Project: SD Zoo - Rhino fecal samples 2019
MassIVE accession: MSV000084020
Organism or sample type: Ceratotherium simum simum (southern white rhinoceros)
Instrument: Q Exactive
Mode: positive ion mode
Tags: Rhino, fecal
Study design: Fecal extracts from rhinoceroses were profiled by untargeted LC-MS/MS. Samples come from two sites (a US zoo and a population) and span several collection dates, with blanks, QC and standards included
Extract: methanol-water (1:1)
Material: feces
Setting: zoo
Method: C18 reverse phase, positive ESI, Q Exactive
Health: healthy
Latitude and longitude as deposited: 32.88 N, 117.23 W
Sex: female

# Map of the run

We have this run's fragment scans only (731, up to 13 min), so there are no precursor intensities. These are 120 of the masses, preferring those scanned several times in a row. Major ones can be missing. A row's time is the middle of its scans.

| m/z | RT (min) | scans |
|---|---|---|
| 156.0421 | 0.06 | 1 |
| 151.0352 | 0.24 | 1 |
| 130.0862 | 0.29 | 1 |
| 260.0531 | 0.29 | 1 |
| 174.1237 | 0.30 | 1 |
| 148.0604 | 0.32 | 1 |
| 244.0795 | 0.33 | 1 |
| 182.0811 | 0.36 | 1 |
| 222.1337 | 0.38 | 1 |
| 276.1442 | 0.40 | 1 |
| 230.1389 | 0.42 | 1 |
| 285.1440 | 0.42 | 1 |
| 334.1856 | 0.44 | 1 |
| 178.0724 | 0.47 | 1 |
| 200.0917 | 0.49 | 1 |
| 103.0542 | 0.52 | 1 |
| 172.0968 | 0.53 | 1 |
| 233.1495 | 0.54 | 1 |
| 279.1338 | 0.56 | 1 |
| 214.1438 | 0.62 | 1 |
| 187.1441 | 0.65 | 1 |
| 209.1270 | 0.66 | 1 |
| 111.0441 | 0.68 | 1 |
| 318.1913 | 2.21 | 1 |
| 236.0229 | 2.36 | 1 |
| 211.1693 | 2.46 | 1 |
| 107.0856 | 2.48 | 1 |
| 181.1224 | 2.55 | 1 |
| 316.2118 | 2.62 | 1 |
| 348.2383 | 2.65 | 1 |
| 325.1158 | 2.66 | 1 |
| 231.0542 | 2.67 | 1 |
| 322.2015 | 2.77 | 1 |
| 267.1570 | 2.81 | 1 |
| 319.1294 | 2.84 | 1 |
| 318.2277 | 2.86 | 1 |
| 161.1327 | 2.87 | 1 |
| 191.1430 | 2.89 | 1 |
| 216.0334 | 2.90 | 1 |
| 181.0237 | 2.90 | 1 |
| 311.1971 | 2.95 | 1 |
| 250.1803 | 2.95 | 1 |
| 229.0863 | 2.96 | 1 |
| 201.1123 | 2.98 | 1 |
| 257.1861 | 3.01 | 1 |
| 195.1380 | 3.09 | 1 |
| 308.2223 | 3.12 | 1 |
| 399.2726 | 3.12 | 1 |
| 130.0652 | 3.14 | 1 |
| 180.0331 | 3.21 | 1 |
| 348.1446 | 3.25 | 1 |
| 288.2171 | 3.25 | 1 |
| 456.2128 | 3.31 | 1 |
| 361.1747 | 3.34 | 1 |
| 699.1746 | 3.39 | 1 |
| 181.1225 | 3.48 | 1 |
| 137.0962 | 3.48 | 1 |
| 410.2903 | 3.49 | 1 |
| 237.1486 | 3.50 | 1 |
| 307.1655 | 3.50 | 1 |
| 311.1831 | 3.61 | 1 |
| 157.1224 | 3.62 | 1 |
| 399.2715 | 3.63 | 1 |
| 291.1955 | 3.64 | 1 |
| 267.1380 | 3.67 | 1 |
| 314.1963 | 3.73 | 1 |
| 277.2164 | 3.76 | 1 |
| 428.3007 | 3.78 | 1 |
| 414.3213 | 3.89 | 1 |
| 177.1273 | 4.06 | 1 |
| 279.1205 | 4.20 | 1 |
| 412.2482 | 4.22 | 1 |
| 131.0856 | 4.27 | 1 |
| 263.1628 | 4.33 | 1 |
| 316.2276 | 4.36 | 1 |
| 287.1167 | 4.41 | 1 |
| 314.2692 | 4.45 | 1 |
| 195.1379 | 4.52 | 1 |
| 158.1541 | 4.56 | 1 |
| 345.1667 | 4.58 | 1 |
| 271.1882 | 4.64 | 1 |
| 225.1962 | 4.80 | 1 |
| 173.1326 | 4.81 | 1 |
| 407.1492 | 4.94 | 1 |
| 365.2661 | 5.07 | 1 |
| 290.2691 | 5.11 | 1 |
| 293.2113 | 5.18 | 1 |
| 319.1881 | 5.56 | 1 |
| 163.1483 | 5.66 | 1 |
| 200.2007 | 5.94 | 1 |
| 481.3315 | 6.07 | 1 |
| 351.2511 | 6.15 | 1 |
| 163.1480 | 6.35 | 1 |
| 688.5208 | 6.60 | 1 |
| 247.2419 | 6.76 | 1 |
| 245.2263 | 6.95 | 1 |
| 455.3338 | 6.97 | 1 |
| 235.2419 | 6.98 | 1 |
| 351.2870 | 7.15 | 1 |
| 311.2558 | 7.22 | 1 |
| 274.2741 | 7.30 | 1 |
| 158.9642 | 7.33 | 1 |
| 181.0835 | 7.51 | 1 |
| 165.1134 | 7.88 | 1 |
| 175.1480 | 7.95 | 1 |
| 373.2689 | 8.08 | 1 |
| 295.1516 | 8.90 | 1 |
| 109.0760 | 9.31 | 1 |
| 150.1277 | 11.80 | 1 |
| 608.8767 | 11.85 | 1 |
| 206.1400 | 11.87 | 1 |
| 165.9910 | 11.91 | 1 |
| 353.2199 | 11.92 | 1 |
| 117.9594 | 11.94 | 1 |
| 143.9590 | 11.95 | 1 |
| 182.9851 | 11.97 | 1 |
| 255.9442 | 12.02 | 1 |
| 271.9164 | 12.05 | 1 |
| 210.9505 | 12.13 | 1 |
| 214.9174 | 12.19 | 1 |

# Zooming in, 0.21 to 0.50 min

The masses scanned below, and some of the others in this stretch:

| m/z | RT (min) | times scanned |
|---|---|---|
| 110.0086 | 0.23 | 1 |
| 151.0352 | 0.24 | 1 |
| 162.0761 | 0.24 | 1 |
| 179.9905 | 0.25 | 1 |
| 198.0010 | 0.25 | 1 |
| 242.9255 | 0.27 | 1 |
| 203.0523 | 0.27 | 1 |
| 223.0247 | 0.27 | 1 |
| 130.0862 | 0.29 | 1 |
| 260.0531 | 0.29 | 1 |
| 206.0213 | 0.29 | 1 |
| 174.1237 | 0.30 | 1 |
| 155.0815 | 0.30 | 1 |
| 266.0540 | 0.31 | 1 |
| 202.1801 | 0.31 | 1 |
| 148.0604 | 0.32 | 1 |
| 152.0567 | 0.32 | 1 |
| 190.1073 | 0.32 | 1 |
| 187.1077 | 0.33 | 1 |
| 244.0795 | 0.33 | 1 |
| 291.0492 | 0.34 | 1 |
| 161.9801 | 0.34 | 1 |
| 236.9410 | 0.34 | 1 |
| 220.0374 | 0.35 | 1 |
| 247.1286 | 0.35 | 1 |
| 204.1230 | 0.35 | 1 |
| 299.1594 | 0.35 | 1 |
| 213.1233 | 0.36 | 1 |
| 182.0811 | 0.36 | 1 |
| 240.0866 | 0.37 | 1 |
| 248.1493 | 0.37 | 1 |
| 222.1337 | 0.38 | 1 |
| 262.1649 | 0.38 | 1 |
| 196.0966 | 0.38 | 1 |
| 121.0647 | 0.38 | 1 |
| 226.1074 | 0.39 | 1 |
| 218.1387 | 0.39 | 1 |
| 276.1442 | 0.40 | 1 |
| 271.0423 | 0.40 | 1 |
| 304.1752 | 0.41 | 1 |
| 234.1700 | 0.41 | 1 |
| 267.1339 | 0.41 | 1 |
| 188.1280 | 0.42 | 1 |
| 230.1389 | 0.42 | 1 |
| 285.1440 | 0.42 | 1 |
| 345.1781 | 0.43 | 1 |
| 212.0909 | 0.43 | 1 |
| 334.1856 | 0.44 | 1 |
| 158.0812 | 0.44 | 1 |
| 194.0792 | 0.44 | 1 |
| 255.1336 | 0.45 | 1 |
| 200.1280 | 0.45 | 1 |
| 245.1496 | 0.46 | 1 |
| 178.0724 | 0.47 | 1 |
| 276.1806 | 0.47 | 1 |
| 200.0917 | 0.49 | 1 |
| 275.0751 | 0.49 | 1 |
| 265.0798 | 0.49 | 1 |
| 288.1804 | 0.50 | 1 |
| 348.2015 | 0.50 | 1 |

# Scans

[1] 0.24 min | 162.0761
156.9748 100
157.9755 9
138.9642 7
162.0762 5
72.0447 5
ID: Composition C6H12NO4+; not identified further. Much of the strong signal is not assigned to this ion.

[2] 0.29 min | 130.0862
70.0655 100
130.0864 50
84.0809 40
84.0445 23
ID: Composition C6H12NO2+; not identified further. Confidence 1.00.
Peaks: m/z 70.0655 C4H8N+ (loss of C2H4O2) | m/z 84.0445 C4H6NO+ (loss of C2H6O) | m/z 84.0809 C5H10N+ (loss of CH2O2) | m/z 130.0864 precursor

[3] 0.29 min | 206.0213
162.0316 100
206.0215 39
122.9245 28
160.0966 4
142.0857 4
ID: Tentative composition C8H9KNO3+. This ion alone may not settle the call. Confidence 0.84.
Peaks: m/z 162.0316 C7H9KNO+ (loss of CO2) | m/z 206.0215 precursor

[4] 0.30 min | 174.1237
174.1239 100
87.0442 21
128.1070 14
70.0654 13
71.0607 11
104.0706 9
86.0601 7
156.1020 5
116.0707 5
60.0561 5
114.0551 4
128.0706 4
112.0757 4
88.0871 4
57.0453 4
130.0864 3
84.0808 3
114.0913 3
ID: Ion C7H16N3O2+, likely [M+H]+ of C7H15N3O2; structure open. Confidence 0.90. Class: Carboxylic acids and derivatives.
Structure candidates for C7H15N3O2 [M+H]+, most likely first: CN=C(NC)NCCCC(=O)O (in silico): 21% | other: 79%
Peaks: m/z 57.0453 C2H5N2+ | m/z 70.0654 C4H8N+ | m/z 71.0607 C3H7N2+ | m/z 84.0808 C5H10N+ (loss of C2H6N2O2) | m/z 86.0601 C4H8NO+ (loss of C3H8N2O) | m/z 87.0442 C4H7O2+ (loss of C3H9N3) | m/z 88.0871 C3H10N3+ (loss of C4H6O2) | m/z 104.0706 C4H10NO2+ (loss of C3H6N2) | m/z 112.0757 C6H10NO+ (loss of CH6N2O) | m/z 114.0551 C5H8NO2+ (loss of C2H8N2) | m/z 114.0913 C6H12NO+ (loss of CH4N2O) | m/z 116.0707 C5H10NO2+ (loss of C2H6N2) | m/z 128.0706 C6H10NO2+ (loss of CH6N2) | m/z 130.0864 C6H12NO2+ (loss of CH4N2) | m/z 174.1239 precursor

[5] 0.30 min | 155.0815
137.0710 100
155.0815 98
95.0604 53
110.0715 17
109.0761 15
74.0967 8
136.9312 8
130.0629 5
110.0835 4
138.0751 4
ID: Ion C7H11N2O2+, likely [M+H]+ of C7H10N2O2; structure open. Confidence 0.97.
Structure candidates for C7H10N2O2 [M+H]+, most likely first: 3-(1-methylimidazol-4-yl)propanoic acid, Cn1cnc(CCC(=O)O)c1: 13% | other: 87%
Peaks: m/z 95.0604 C5H7N2+ (loss of C2H4O2) | m/z 109.0761 C6H9N2+ (loss of CH2O2) | m/z 137.0710 C7H9N2O+ (loss of H2O) | m/z 155.0815 precursor

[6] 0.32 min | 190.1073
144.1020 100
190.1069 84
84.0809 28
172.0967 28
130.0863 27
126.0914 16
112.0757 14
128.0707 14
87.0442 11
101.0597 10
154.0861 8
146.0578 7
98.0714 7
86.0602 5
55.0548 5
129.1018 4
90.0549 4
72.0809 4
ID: Composition C8H16NO4+; not identified further. Confidence 1.00.
Peaks: m/z 55.0548 C4H7+ | m/z 72.0809 C4H10N+ | m/z 84.0809 C5H10N+ | m/z 86.0602 C4H8NO+ | m/z 87.0442 C4H7O2+ | m/z 90.0549 C3H8NO2+ | m/z 101.0597 C5H9O2+ (loss of C3H7NO2) | m/z 112.0757 C6H10NO+ (loss of C2H6O3) | m/z 126.0914 C7H12NO+ (loss of CH2O2 + H2O) | m/z 128.0707 C6H10NO2+ (loss of C2H6O2) | m/z 130.0863 C6H12NO2+ (loss of C2H4O2) | m/z 144.1020 C7H14NO2+ (loss of CH2O2) | m/z 154.0861 C8H12NO2+ (loss of 2 H2O) | m/z 172.0967 C8H14NO3+ (loss of H2O) | m/z 190.1069 precursor

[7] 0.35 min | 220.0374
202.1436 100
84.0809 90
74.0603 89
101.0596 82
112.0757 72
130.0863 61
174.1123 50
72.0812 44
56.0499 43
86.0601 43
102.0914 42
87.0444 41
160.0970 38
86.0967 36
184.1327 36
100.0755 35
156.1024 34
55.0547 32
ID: Tentative composition C9H11KNO3+. The call may need more than this one scan. Confidence 0.51.
Structure candidates for C9H11NO3 [M+K]+, most likely first: Tyrosine, NC(Cc1ccc(O)cc1)C(=O)O: 29% | o-Tyrosine, NC(Cc1ccccc1O)C(=O)O: 3% | other: 68%
Peaks: m/z 55.0547 C4H7+ | m/z 56.0499 C3H6N+ | m/z 74.0603 C3H8NO+ | m/z 84.0809 C5H10N+ | m/z 86.0601 C4H8NO+ | m/z 87.0444 C4H7O2+ | m/z 100.0755 C5H10NO+ | m/z 101.0596 C5H9O2+ | m/z 112.0757 C6H10NO+

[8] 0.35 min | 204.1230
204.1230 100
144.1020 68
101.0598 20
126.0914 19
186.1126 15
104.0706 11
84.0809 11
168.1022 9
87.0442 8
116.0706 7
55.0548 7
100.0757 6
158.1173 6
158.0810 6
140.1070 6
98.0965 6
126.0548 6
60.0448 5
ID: Composition C9H18NO4+; not identified further. Confidence 1.00.
Peaks: m/z 55.0548 C4H7+ | m/z 60.0448 C2H6NO+ | m/z 84.0809 C5H10N+ | m/z 87.0442 C4H7O2+ | m/z 98.0965 C6H12N+ | m/z 100.0757 C5H10NO+ | m/z 101.0598 C5H9O2+ | m/z 104.0706 C4H10NO2+ | m/z 116.0706 C5H10NO2+ (loss of C4H8O2) | m/z 126.0548 C6H8NO2+ | m/z 126.0914 C7H12NO+ (loss of C2H6O3) | m/z 140.1070 C8H14NO+ (loss of CH2O2 + H2O) | m/z 144.1020 C7H14NO2+ (loss of C2H4O2) | m/z 158.0810 C7H12NO3+ (loss of C2H6O) | m/z 158.1173 C8H16NO2+ (loss of CH2O2) | m/z 168.1022 C9H14NO2+ (loss of 2 H2O) | m/z 186.1126 C9H16NO3+ (loss of H2O) | m/z 204.1230 precursor

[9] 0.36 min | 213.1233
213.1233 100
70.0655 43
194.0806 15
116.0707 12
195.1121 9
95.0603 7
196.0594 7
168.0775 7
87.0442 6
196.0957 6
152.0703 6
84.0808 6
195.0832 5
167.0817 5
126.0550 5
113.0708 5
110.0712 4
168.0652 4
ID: Ion C10H17N2O3+, likely [M+H]+ of C10H16N2O3; structure open. Confidence 0.96. Class: Carboxylic acids and derivatives.
Structure candidates for C10H16N2O3 [M+H]+, most likely first: Pro-Pro, O=C(O)C1CCCN1C(=O)C1CCCN1: 45% | other: 55%
Peaks: m/z 70.0655 C4H8N+ | m/z 84.0808 C5H10N+ | m/z 87.0442 C4H7O2+ | m/z 95.0603 C5H7N2+ | m/z 113.0708 C5H9N2O+ | m/z 116.0707 C5H10NO2+ (loss of C5H7NO) | m/z 126.0550 C6H8NO2+ (loss of C4H9NO) | m/z 152.0703 C8H10NO2+ (loss of C2H7NO) | m/z 167.0817 C8H11N2O2+ (loss of C2H6O) | m/z 168.0652 C8H10NO3+ (loss of C2H7N) | m/z 168.0775 C9H12O3+• | m/z 195.1121 C10H15N2O2+ (loss of H2O) | m/z 213.1233 precursor

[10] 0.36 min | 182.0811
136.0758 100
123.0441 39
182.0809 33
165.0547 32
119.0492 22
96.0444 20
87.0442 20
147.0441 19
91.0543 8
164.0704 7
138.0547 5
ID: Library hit: Tyrosine; C9H11NO3; [M+H]+; NC(Cc1ccc(O)cc1)C(=O)O.
Peaks: m/z 91.0543 C7H7+ (loss of C2H5NO3) | m/z 119.0492 C8H7O+ (loss of CH5NO2) | m/z 123.0441 C7H7O2+ (loss of C2H5NO) | m/z 136.0758 C8H10NO+ (loss of CH2O2) | m/z 147.0441 C9H7O2+ (loss of H2O + NH3) | m/z 165.0547 C9H9O3+ (loss of NH3) | m/z 182.0809 precursor

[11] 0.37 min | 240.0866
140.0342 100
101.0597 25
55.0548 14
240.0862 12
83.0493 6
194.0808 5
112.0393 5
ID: Ion C11H14NO5+, likely [M+H]+ of C11H13NO5; structure open. Confidence 0.95. Class: Pyridines and derivatives.
Peaks: m/z 55.0548 C4H7+ | m/z 83.0493 C5H7O+ | m/z 101.0597 C5H9O2+ | m/z 112.0393 C5H6NO2+ | m/z 140.0342 C6H6NO3+ | m/z 194.0808 C10H12NO3+ (loss of CH2O2) | m/z 240.0862 precursor

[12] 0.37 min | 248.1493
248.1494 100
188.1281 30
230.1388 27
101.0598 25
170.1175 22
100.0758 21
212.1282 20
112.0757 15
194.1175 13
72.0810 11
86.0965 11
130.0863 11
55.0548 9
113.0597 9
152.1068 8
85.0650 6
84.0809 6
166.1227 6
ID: Ion C11H22NO5+, likely [M+H]+ of C11H21NO5; structure open. Confidence 0.98.
Peaks: m/z 55.0548 C4H7+ | m/z 72.0810 C4H10N+ | m/z 84.0809 C5H10N+ | m/z 85.0650 C5H9O+ | m/z 86.0965 C5H12N+ | m/z 100.0758 C5H10NO+ | m/z 101.0598 C5H9O2+ | m/z 112.0757 C6H10NO+ | m/z 113.0597 C6H9O2+ | m/z 130.0863 C6H12NO2+ | m/z 152.1068 C9H14NO+ | m/z 166.1227 C10H16NO+ | m/z 170.1175 C9H16NO2+ (loss of C2H6O3) | m/z 188.1281 C9H18NO3+ (loss of C2H4O2) | m/z 194.1175 C11H16NO2+ (loss of 3 H2O) | m/z 212.1282 C11H18NO3+ (loss of 2 H2O) | m/z 230.1388 C11H20NO4+ (loss of H2O) | m/z 248.1494 precursor

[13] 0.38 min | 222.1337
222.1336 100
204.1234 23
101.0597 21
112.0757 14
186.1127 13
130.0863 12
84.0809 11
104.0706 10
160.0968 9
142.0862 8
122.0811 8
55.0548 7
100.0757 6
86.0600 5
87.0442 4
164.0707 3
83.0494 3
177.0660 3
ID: Ion C9H20NO5+, likely [M+H]+ of C9H19NO5; structure open. Confidence 0.95.
Structure candidates for C9H19NO5 [M+H]+, most likely first: O=C(O)CCCCNCC(O)C(O)CO (in silico): 17% | O=C(O)CCCCNC(CO)(CO)CO: 6% | OCCC(CCO)=NC(CO)(CO)CO: 3% | other: 74%
Peaks: m/z 55.0548 C4H7+ | m/z 83.0494 C5H7O+ | m/z 84.0809 C5H10N+ | m/z 86.0600 C4H8NO+ | m/z 87.0442 C4H7O2+ | m/z 100.0757 C5H10NO+ | m/z 101.0597 C5H9O2+ | m/z 104.0706 C4H10NO2+ | m/z 112.0757 C6H10NO+ | m/z 122.0811 C4H12NO3+ | m/z 130.0863 C6H12NO2+ (loss of C3H8O3) | m/z 142.0862 C7H12NO2+ | m/z 160.0968 C7H14NO3+ (loss of C2H6O2) | m/z 186.1127 C9H16NO3+ (loss of 2 H2O) | m/z 204.1234 C9H18NO4+ (loss of H2O) | m/z 222.1336 precursor

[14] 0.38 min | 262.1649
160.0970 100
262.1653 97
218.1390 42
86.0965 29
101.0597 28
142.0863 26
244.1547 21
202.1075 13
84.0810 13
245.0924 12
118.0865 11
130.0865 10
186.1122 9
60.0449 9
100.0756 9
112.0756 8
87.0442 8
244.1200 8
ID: Composition C12H24NO5+; not identified further. Confidence 0.99.
Peaks: m/z 60.0449 C2H6NO+ | m/z 84.0810 C5H10N+ | m/z 86.0965 C5H12N+ | m/z 87.0442 C4H7O2+ | m/z 100.0756 C5H10NO+ | m/z 101.0597 C5H9O2+ | m/z 112.0756 C6H10NO+ | m/z 118.0865 C5H12NO2+ | m/z 130.0865 C6H12NO2+ | m/z 142.0863 C7H12NO2+ | m/z 160.0970 C7H14NO3+ | m/z 186.1122 C9H16NO3+ (loss of C3H8O2) | m/z 202.1075 C9H16NO4+ (loss of C3H8O) | m/z 218.1390 C10H20NO4+ (loss of C2H4O) | m/z 244.1547 C12H22NO4+ (loss of H2O) | m/z 262.1653 precursor

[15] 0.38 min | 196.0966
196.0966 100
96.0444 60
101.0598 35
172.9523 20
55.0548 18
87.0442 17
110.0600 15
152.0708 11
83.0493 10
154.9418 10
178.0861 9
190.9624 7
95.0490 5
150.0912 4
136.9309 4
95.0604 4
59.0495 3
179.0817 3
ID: Appears at about the same time as scan 9, and together they fit one molecule, C10H16N2O3, as [M+H]+ there and [M+H-NH3]+ here. So this ion is probably C10H14NO3+.
Peaks: m/z 55.0548 C4H7+ | m/z 59.0495 C3H7O+ | m/z 83.0493 C5H7O+ | m/z 87.0442 C4H7O2+ | m/z 95.0490 C6H7O+ | m/z 96.0444 C5H6NO+ | m/z 101.0598 C5H9O2+ (loss of C5H5NO) | m/z 110.0600 C6H8NO+ (loss of C4H6O2) | m/z 150.0912 C9H12NO+ (loss of CH2O2) | m/z 152.0708 C8H10NO2+ (loss of C2H4O) | m/z 178.0861 C10H12NO2+ (loss of H2O) | m/z 196.0966 precursor

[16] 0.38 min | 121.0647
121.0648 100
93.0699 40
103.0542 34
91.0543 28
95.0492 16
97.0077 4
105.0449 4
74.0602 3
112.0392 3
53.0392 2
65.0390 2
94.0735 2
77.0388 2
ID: Composition C8H9O+; not identified further. Confidence 1.00.
Peaks: m/z 53.0392 C4H5+ (loss of C4H4O) | m/z 65.0390 C5H5+ (loss of C3H4O) | m/z 77.0388 C6H5+ (loss of C2H4O) | m/z 91.0543 C7H7+ (loss of CH2O) | m/z 93.0699 C7H9+ (loss of CO) | m/z 95.0492 C6H7O+ (loss of C2H2) | m/z 103.0542 C8H7+ (loss of H2O) | m/z 121.0648 precursor

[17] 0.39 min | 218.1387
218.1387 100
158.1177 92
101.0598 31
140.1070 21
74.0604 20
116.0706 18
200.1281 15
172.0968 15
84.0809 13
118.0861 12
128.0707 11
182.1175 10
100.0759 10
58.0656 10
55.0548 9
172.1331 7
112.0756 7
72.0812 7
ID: Composition C10H20NO4+; not identified further. Confidence 1.00.
Peaks: m/z 55.0548 C4H7+ | m/z 58.0656 C3H8N+ | m/z 72.0812 C4H10N+ | m/z 74.0604 C3H8NO+ | m/z 84.0809 C5H10N+ | m/z 100.0759 C5H10NO+ | m/z 101.0598 C5H9O2+ | m/z 112.0756 C6H10NO+ | m/z 116.0706 C5H10NO2+ | m/z 118.0861 C5H12NO2+ | m/z 128.0707 C6H10NO2+ (loss of C4H10O2) | m/z 140.1070 C8H14NO+ (loss of C2H6O3) | m/z 158.1177 C8H16NO2+ (loss of C2H4O2) | m/z 172.0968 C8H14NO3+ (loss of C2H6O) | m/z 172.1331 C9H18NO2+ (loss of CH2O2) | m/z 182.1175 C10H16NO2+ (loss of 2 H2O) | m/z 200.1281 C10H18NO3+ (loss of H2O) | m/z 218.1387 precursor

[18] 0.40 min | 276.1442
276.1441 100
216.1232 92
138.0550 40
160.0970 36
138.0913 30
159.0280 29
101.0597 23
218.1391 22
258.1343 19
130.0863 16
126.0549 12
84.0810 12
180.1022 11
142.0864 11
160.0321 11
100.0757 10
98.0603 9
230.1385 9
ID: Composition C12H22NO6+; not identified further. Confidence 0.98.
Peaks: m/z 84.0810 C5H10N+ | m/z 98.0603 C5H8NO+ | m/z 100.0757 C5H10NO+ | m/z 101.0597 C5H9O2+ | m/z 126.0549 C6H8NO2+ | m/z 130.0863 C6H12NO2+ | m/z 138.0550 C7H8NO2+ | m/z 138.0913 C8H12NO+ | m/z 142.0864 C7H12NO2+ | m/z 159.0280 C6H7O5+ | m/z 160.0970 C7H14NO3+ | m/z 180.1022 C10H14NO2+ | m/z 216.1232 C10H18NO4+ (loss of C2H4O2) | m/z 218.1391 C10H20NO4+ (loss of C2H2O2) | m/z 230.1385 C11H20NO4+ (loss of CH2O2) | m/z 258.1343 C12H20NO5+ (loss of H2O) | m/z 276.1441 precursor

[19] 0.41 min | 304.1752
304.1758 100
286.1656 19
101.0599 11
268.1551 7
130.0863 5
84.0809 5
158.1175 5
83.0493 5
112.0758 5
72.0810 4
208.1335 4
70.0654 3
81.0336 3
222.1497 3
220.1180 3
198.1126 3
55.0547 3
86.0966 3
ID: Composition C14H26NO6+; not identified further. Confidence 0.99.
Peaks: m/z 55.0547 C4H7+ | m/z 70.0654 C4H8N+ | m/z 72.0810 C4H10N+ | m/z 81.0336 C5H5O+ | m/z 83.0493 C5H7O+ | m/z 84.0809 C5H10N+ | m/z 86.0966 C5H12N+ | m/z 101.0599 C5H9O2+ | m/z 112.0758 C6H10NO+ | m/z 130.0863 C6H12NO2+ | m/z 158.1175 C8H16NO2+ | m/z 198.1126 C10H16NO3+ | m/z 208.1335 C12H18NO2+ | m/z 220.1180 C9H18NO5+ (loss of C5H8O) | m/z 222.1497 C13H20NO2+ | m/z 268.1551 C14H22NO4+ (loss of 2 H2O) | m/z 286.1656 C14H24NO5+ (loss of H2O) | m/z 304.1758 precursor

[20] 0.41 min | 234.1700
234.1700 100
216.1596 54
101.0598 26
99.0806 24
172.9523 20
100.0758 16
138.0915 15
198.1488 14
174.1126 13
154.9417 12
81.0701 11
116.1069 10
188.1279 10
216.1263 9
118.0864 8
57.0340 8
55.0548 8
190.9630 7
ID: Ion C11H24NO4+, likely [M+H]+ of C11H23NO4; structure open. Confidence 0.72.
Peaks: m/z 55.0548 C4H7+ | m/z 57.0340 C3H5O+ | m/z 81.0701 C6H9+ | m/z 99.0806 C6H11O+ | m/z 100.0758 C5H10NO+ | m/z 101.0598 C5H9O2+ | m/z 116.1069 C6H14NO+ | m/z 118.0864 C5H12NO2+ | m/z 138.0915 C8H12NO+ | m/z 174.1126 C8H16NO3+ (loss of C3H8O) | m/z 188.1279 C9H18NO3+ (loss of C2H6O) | m/z 198.1488 C11H20NO2+ (loss of 2 H2O) | m/z 216.1596 C11H22NO3+ (loss of H2O) | m/z 234.1700 precursor

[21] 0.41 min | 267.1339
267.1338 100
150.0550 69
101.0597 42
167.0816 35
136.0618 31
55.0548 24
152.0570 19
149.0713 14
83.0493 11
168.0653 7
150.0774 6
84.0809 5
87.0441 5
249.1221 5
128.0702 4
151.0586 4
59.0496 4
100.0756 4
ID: Composition C13H19N2O4+; not identified further. This ion alone may not settle the call. Confidence 0.97.
Peaks: m/z 55.0548 C4H7+ | m/z 59.0496 C3H7O+ | m/z 83.0493 C5H7O+ | m/z 84.0809 C5H10N+ | m/z 87.0441 C4H7O2+ | m/z 100.0756 C5H10NO+ | m/z 101.0597 C5H9O2+ | m/z 128.0702 C6H10NO2+ | m/z 149.0713 C8H9N2O+ | m/z 150.0550 C8H8NO2+ | m/z 167.0816 C8H11N2O2+ | m/z 168.0653 C8H10NO3+ (loss of C5H9NO) | m/z 267.1338 precursor

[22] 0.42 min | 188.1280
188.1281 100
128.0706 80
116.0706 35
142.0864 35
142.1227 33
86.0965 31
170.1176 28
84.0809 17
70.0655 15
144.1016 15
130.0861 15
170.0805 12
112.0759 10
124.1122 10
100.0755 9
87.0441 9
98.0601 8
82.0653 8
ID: Composition C9H18NO3+; not identified further. Confidence 1.00.
Peaks: m/z 70.0655 C4H8N+ | m/z 82.0653 C5H8N+ | m/z 84.0809 C5H10N+ | m/z 86.0965 C5H12N+ | m/z 87.0441 C4H7O2+ | m/z 98.0601 C5H8NO+ (loss of C4H10O2) | m/z 100.0755 C5H10NO+ (loss of C4H8O2) | m/z 112.0759 C6H10NO+ (loss of C3H8O2) | m/z 116.0706 C5H10NO2+ (loss of C4H8O) | m/z 124.1122 C8H14N+ (loss of CH2O2 + H2O) | m/z 128.0706 C6H10NO2+ (loss of C3H8O) | m/z 130.0861 C6H12NO2+ (loss of C3H6O) | m/z 142.0864 C7H12NO2+ (loss of C2H6O) | m/z 142.1227 C8H16NO+ (loss of CH2O2) | m/z 144.1016 C7H14NO2+ (loss of C2H4O) | m/z 170.1176 C9H16NO2+ (loss of H2O) | m/z 188.1281 precursor

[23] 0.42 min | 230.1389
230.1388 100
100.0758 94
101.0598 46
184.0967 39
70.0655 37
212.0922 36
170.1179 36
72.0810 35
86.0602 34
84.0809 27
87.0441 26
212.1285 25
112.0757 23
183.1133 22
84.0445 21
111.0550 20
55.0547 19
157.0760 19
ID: Appears at about the same time as scan 12, and together they fit one molecule, C11H21NO5, as [M+H]+ there and [M+H-H2O]+ here. That would make the ion C11H20NO4+.
Peaks: m/z 55.0547 C4H7+ | m/z 70.0655 C4H8N+ | m/z 72.0810 C4H10N+ | m/z 84.0445 C4H6NO+ | m/z 84.0809 C5H10N+ | m/z 86.0602 C4H8NO+ | m/z 87.0441 C4H7O2+ | m/z 100.0758 C5H10NO+ | m/z 101.0598 C5H9O2+ | m/z 112.0757 C6H10NO+ | m/z 170.1179 C9H16NO2+ (loss of C2H4O2) | m/z 184.0967 C9H14NO3+ (loss of C2H6O) | m/z 212.1285 C11H18NO3+ (loss of H2O) | m/z 230.1388 precursor

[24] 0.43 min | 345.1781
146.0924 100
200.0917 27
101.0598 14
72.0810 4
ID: Fragments with one fitting formula: 146.0924 C5H12N3O2+, 101.0598 C5H9O2+. No confident formula. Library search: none.

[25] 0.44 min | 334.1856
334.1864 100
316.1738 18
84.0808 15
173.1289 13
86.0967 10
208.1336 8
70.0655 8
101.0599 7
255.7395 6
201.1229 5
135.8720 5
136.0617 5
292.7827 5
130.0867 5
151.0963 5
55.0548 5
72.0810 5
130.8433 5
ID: Tentative composition C15H28NO7+. A better scan would help confirm this.

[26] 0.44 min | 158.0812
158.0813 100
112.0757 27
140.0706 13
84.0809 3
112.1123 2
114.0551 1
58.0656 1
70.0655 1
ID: Ion C7H12NO3+, likely [M+H]+ of C7H11NO3; structure open. Confidence 0.81.
Peaks: m/z 58.0656 C3H8N+ | m/z 70.0655 C4H8N+ (loss of C3H4O3) | m/z 84.0809 C5H10N+ (loss of C2H2O3) | m/z 112.0757 C6H10NO+ (loss of CH2O2) | m/z 114.0551 C5H8NO2+ (loss of C2H4O) | m/z 140.0706 C7H10NO2+ (loss of H2O) | m/z 158.0813 precursor

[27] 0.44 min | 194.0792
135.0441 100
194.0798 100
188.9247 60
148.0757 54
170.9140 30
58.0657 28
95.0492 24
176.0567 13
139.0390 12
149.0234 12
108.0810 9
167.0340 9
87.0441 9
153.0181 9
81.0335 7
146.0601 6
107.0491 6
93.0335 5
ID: Composition C8H13NNaO3+; not identified further. This ion alone may not settle the call.

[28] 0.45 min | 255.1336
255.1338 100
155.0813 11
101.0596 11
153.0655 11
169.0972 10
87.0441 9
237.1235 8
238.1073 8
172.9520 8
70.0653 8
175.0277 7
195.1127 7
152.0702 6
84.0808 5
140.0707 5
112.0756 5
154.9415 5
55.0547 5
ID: Tentative composition C12H19N2O4+. Confidence 0.63.
Peaks: m/z 55.0547 C4H7+ | m/z 70.0653 C4H8N+ | m/z 84.0808 C5H10N+ | m/z 87.0441 C4H7O2+ | m/z 101.0596 C5H9O2+ | m/z 112.0756 C6H10NO+ | m/z 140.0707 C7H10NO2+ | m/z 152.0702 C8H10NO2+ | m/z 153.0655 C7H9N2O2+ | m/z 155.0813 C7H11N2O2+ | m/z 169.0972 C8H13N2O2+ (loss of C4H6O2) | m/z 195.1127 C10H15N2O2+ (loss of C2H4O2) | m/z 237.1235 C12H17N2O3+ (loss of H2O) | m/z 238.1073 C12H16NO4+ (loss of NH3) | m/z 255.1338 precursor

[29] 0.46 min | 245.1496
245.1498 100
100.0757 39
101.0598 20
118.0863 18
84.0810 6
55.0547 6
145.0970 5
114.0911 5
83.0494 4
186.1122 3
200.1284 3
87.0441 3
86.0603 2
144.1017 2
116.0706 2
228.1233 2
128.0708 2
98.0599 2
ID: Composition C11H21N2O4+; not identified further. Confidence 1.00. Class: Carboxylic acids and derivatives.
Peaks: m/z 55.0547 C4H7+ | m/z 83.0494 C5H7O+ | m/z 84.0810 C5H10N+ | m/z 86.0603 C4H8NO+ | m/z 87.0441 C4H7O2+ | m/z 98.0599 C5H8NO+ | m/z 100.0757 C5H10NO+ | m/z 101.0598 C5H9O2+ | m/z 114.0911 C6H12NO+ | m/z 116.0706 C5H10NO2+ | m/z 118.0863 C5H12NO2+ | m/z 128.0708 C6H10NO2+ | m/z 144.1017 C7H14NO2+ | m/z 145.0970 C6H13N2O2+ | m/z 186.1122 C9H16NO3+ (loss of C2H5NO) | m/z 200.1284 C10H18NO3+ (loss of CH3NO) | m/z 228.1233 C11H18NO4+ (loss of NH3) | m/z 245.1498 precursor

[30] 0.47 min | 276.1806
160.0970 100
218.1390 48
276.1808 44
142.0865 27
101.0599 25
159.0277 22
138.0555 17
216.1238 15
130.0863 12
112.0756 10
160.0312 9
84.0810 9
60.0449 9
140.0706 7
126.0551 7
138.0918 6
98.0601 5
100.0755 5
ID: Ion C13H26NO5+, likely [M+H]+ of C13H25NO5; structure open. Confidence 0.77.
Peaks: m/z 60.0449 C2H6NO+ | m/z 84.0810 C5H10N+ | m/z 98.0601 C5H8NO+ | m/z 100.0755 C5H10NO+ | m/z 101.0599 C5H9O2+ | m/z 112.0756 C6H10NO+ | m/z 126.0551 C6H8NO2+ | m/z 130.0863 C6H12NO2+ | m/z 138.0555 C7H8NO2+ | m/z 138.0918 C8H12NO+ | m/z 140.0706 C7H10NO2+ | m/z 142.0865 C7H12NO2+ | m/z 160.0970 C7H14NO3+ | m/z 216.1238 C10H18NO4+ (loss of C3H8O) | m/z 218.1390 C10H20NO4+ (loss of C3H6O) | m/z 276.1808 precursor

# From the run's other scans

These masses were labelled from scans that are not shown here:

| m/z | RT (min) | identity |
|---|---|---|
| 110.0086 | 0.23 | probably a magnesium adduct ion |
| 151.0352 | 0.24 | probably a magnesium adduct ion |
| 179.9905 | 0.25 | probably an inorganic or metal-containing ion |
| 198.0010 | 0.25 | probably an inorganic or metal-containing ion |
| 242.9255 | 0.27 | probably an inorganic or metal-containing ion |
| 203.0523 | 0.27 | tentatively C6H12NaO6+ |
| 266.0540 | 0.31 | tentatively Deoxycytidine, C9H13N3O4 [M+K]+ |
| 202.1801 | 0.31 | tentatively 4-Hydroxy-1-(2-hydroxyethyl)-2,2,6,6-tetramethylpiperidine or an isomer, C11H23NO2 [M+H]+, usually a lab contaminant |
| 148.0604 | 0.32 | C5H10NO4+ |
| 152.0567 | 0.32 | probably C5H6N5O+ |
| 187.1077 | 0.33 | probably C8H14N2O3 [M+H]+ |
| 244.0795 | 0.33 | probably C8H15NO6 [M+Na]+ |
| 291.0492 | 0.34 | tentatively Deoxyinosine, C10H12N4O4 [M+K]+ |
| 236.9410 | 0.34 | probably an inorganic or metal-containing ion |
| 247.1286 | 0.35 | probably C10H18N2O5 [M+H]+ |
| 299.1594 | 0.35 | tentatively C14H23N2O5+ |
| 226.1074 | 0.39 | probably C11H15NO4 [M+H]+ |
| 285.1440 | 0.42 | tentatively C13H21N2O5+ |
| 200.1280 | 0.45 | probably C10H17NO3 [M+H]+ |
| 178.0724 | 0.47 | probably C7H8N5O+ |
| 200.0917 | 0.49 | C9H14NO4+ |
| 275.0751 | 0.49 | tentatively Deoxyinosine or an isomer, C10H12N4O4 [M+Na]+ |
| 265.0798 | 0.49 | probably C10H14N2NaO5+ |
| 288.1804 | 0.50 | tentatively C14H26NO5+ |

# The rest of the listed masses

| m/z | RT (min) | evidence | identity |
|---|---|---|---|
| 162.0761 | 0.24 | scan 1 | probably C6H12NO4+ (the spectrum may be mixed) |
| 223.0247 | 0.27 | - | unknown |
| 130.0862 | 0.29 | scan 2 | C6H12NO2+ |
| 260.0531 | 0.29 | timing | probably [M+K]+ of the molecule that gives 244.0795 (C8H15NO6) |
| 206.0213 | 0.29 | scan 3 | tentatively C8H9KNO3+ |
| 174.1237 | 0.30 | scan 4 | probably C7H15N3O2 [M+H]+ |
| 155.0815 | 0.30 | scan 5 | probably C7H10N2O2 [M+H]+ |
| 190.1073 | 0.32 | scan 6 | C8H16NO4+ |
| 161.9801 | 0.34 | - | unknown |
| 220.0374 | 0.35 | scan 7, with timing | probably [M+K]+ of the molecule that gives 182.0811 (putatively Tyrosine) |
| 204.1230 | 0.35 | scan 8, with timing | probably [M+H-H2O]+ of the molecule that gives 222.1337 (C9H19NO5) |
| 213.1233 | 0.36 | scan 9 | probably C10H16N2O3 [M+H]+ |
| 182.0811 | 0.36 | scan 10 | putatively Tyrosine, C9H11NO3 [M+H]+ |
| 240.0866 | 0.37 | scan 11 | probably C11H13NO5 [M+H]+ |
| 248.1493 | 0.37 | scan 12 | probably C11H21NO5 [M+H]+ |
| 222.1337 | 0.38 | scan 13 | probably C9H19NO5 [M+H]+ |
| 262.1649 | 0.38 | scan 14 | C12H24NO5+ |
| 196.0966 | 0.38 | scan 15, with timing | probably [M+H-NH3]+ of the molecule that gives 213.1233 (C10H16N2O3) |
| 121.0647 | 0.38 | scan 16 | C8H9O+ |
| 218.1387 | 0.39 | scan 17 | C10H20NO4+ |
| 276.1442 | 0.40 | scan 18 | C12H22NO6+ |
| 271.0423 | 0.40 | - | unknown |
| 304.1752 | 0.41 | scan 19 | C14H26NO6+ |
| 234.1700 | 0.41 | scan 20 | probably C11H23NO4 [M+H]+ |
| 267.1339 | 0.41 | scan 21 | probably C13H19N2O4+ |
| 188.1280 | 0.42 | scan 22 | C9H18NO3+ |
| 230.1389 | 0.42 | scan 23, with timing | probably [M+H-H2O]+ of the molecule that gives 248.1493 (C11H21NO5) |
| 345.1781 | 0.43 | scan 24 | unknown |
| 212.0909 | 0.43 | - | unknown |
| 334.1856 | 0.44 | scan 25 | tentatively C15H28NO7+ |
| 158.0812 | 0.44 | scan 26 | probably C7H11NO3 [M+H]+ |
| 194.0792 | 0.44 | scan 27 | probably C8H13NNaO3+ |
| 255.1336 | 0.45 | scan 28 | tentatively C12H19N2O4+ |
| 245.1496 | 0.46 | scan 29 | C11H21N2O4+ |
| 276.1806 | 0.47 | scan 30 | probably C13H25NO5 [M+H]+ |
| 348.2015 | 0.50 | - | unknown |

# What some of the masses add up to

- At 0.33 min, 2 masses probably come from one molecule, C8H15NO6: 244.0795 [M+Na]+ and 260.0531 [M+K]+.
- At 0.36 min, 2 masses probably come from one molecule, C10H16N2O3: 213.1233 [M+H]+ and 196.0966 [M+H-NH3]+.
- At 0.36 min, 2 masses probably come from one molecule, putatively Tyrosine (C9H11NO3): 182.0811 [M+H]+ and 220.0374 [M+K]+.
- At 0.37 min, 2 masses probably come from one molecule, C11H21NO5: 248.1493 [M+H]+ and 230.1389 [M+H-H2O]+.
- At 0.38 min, 2 masses probably come from one molecule, C9H19NO5: 222.1337 [M+H]+ and 204.1230 [M+H-H2O]+.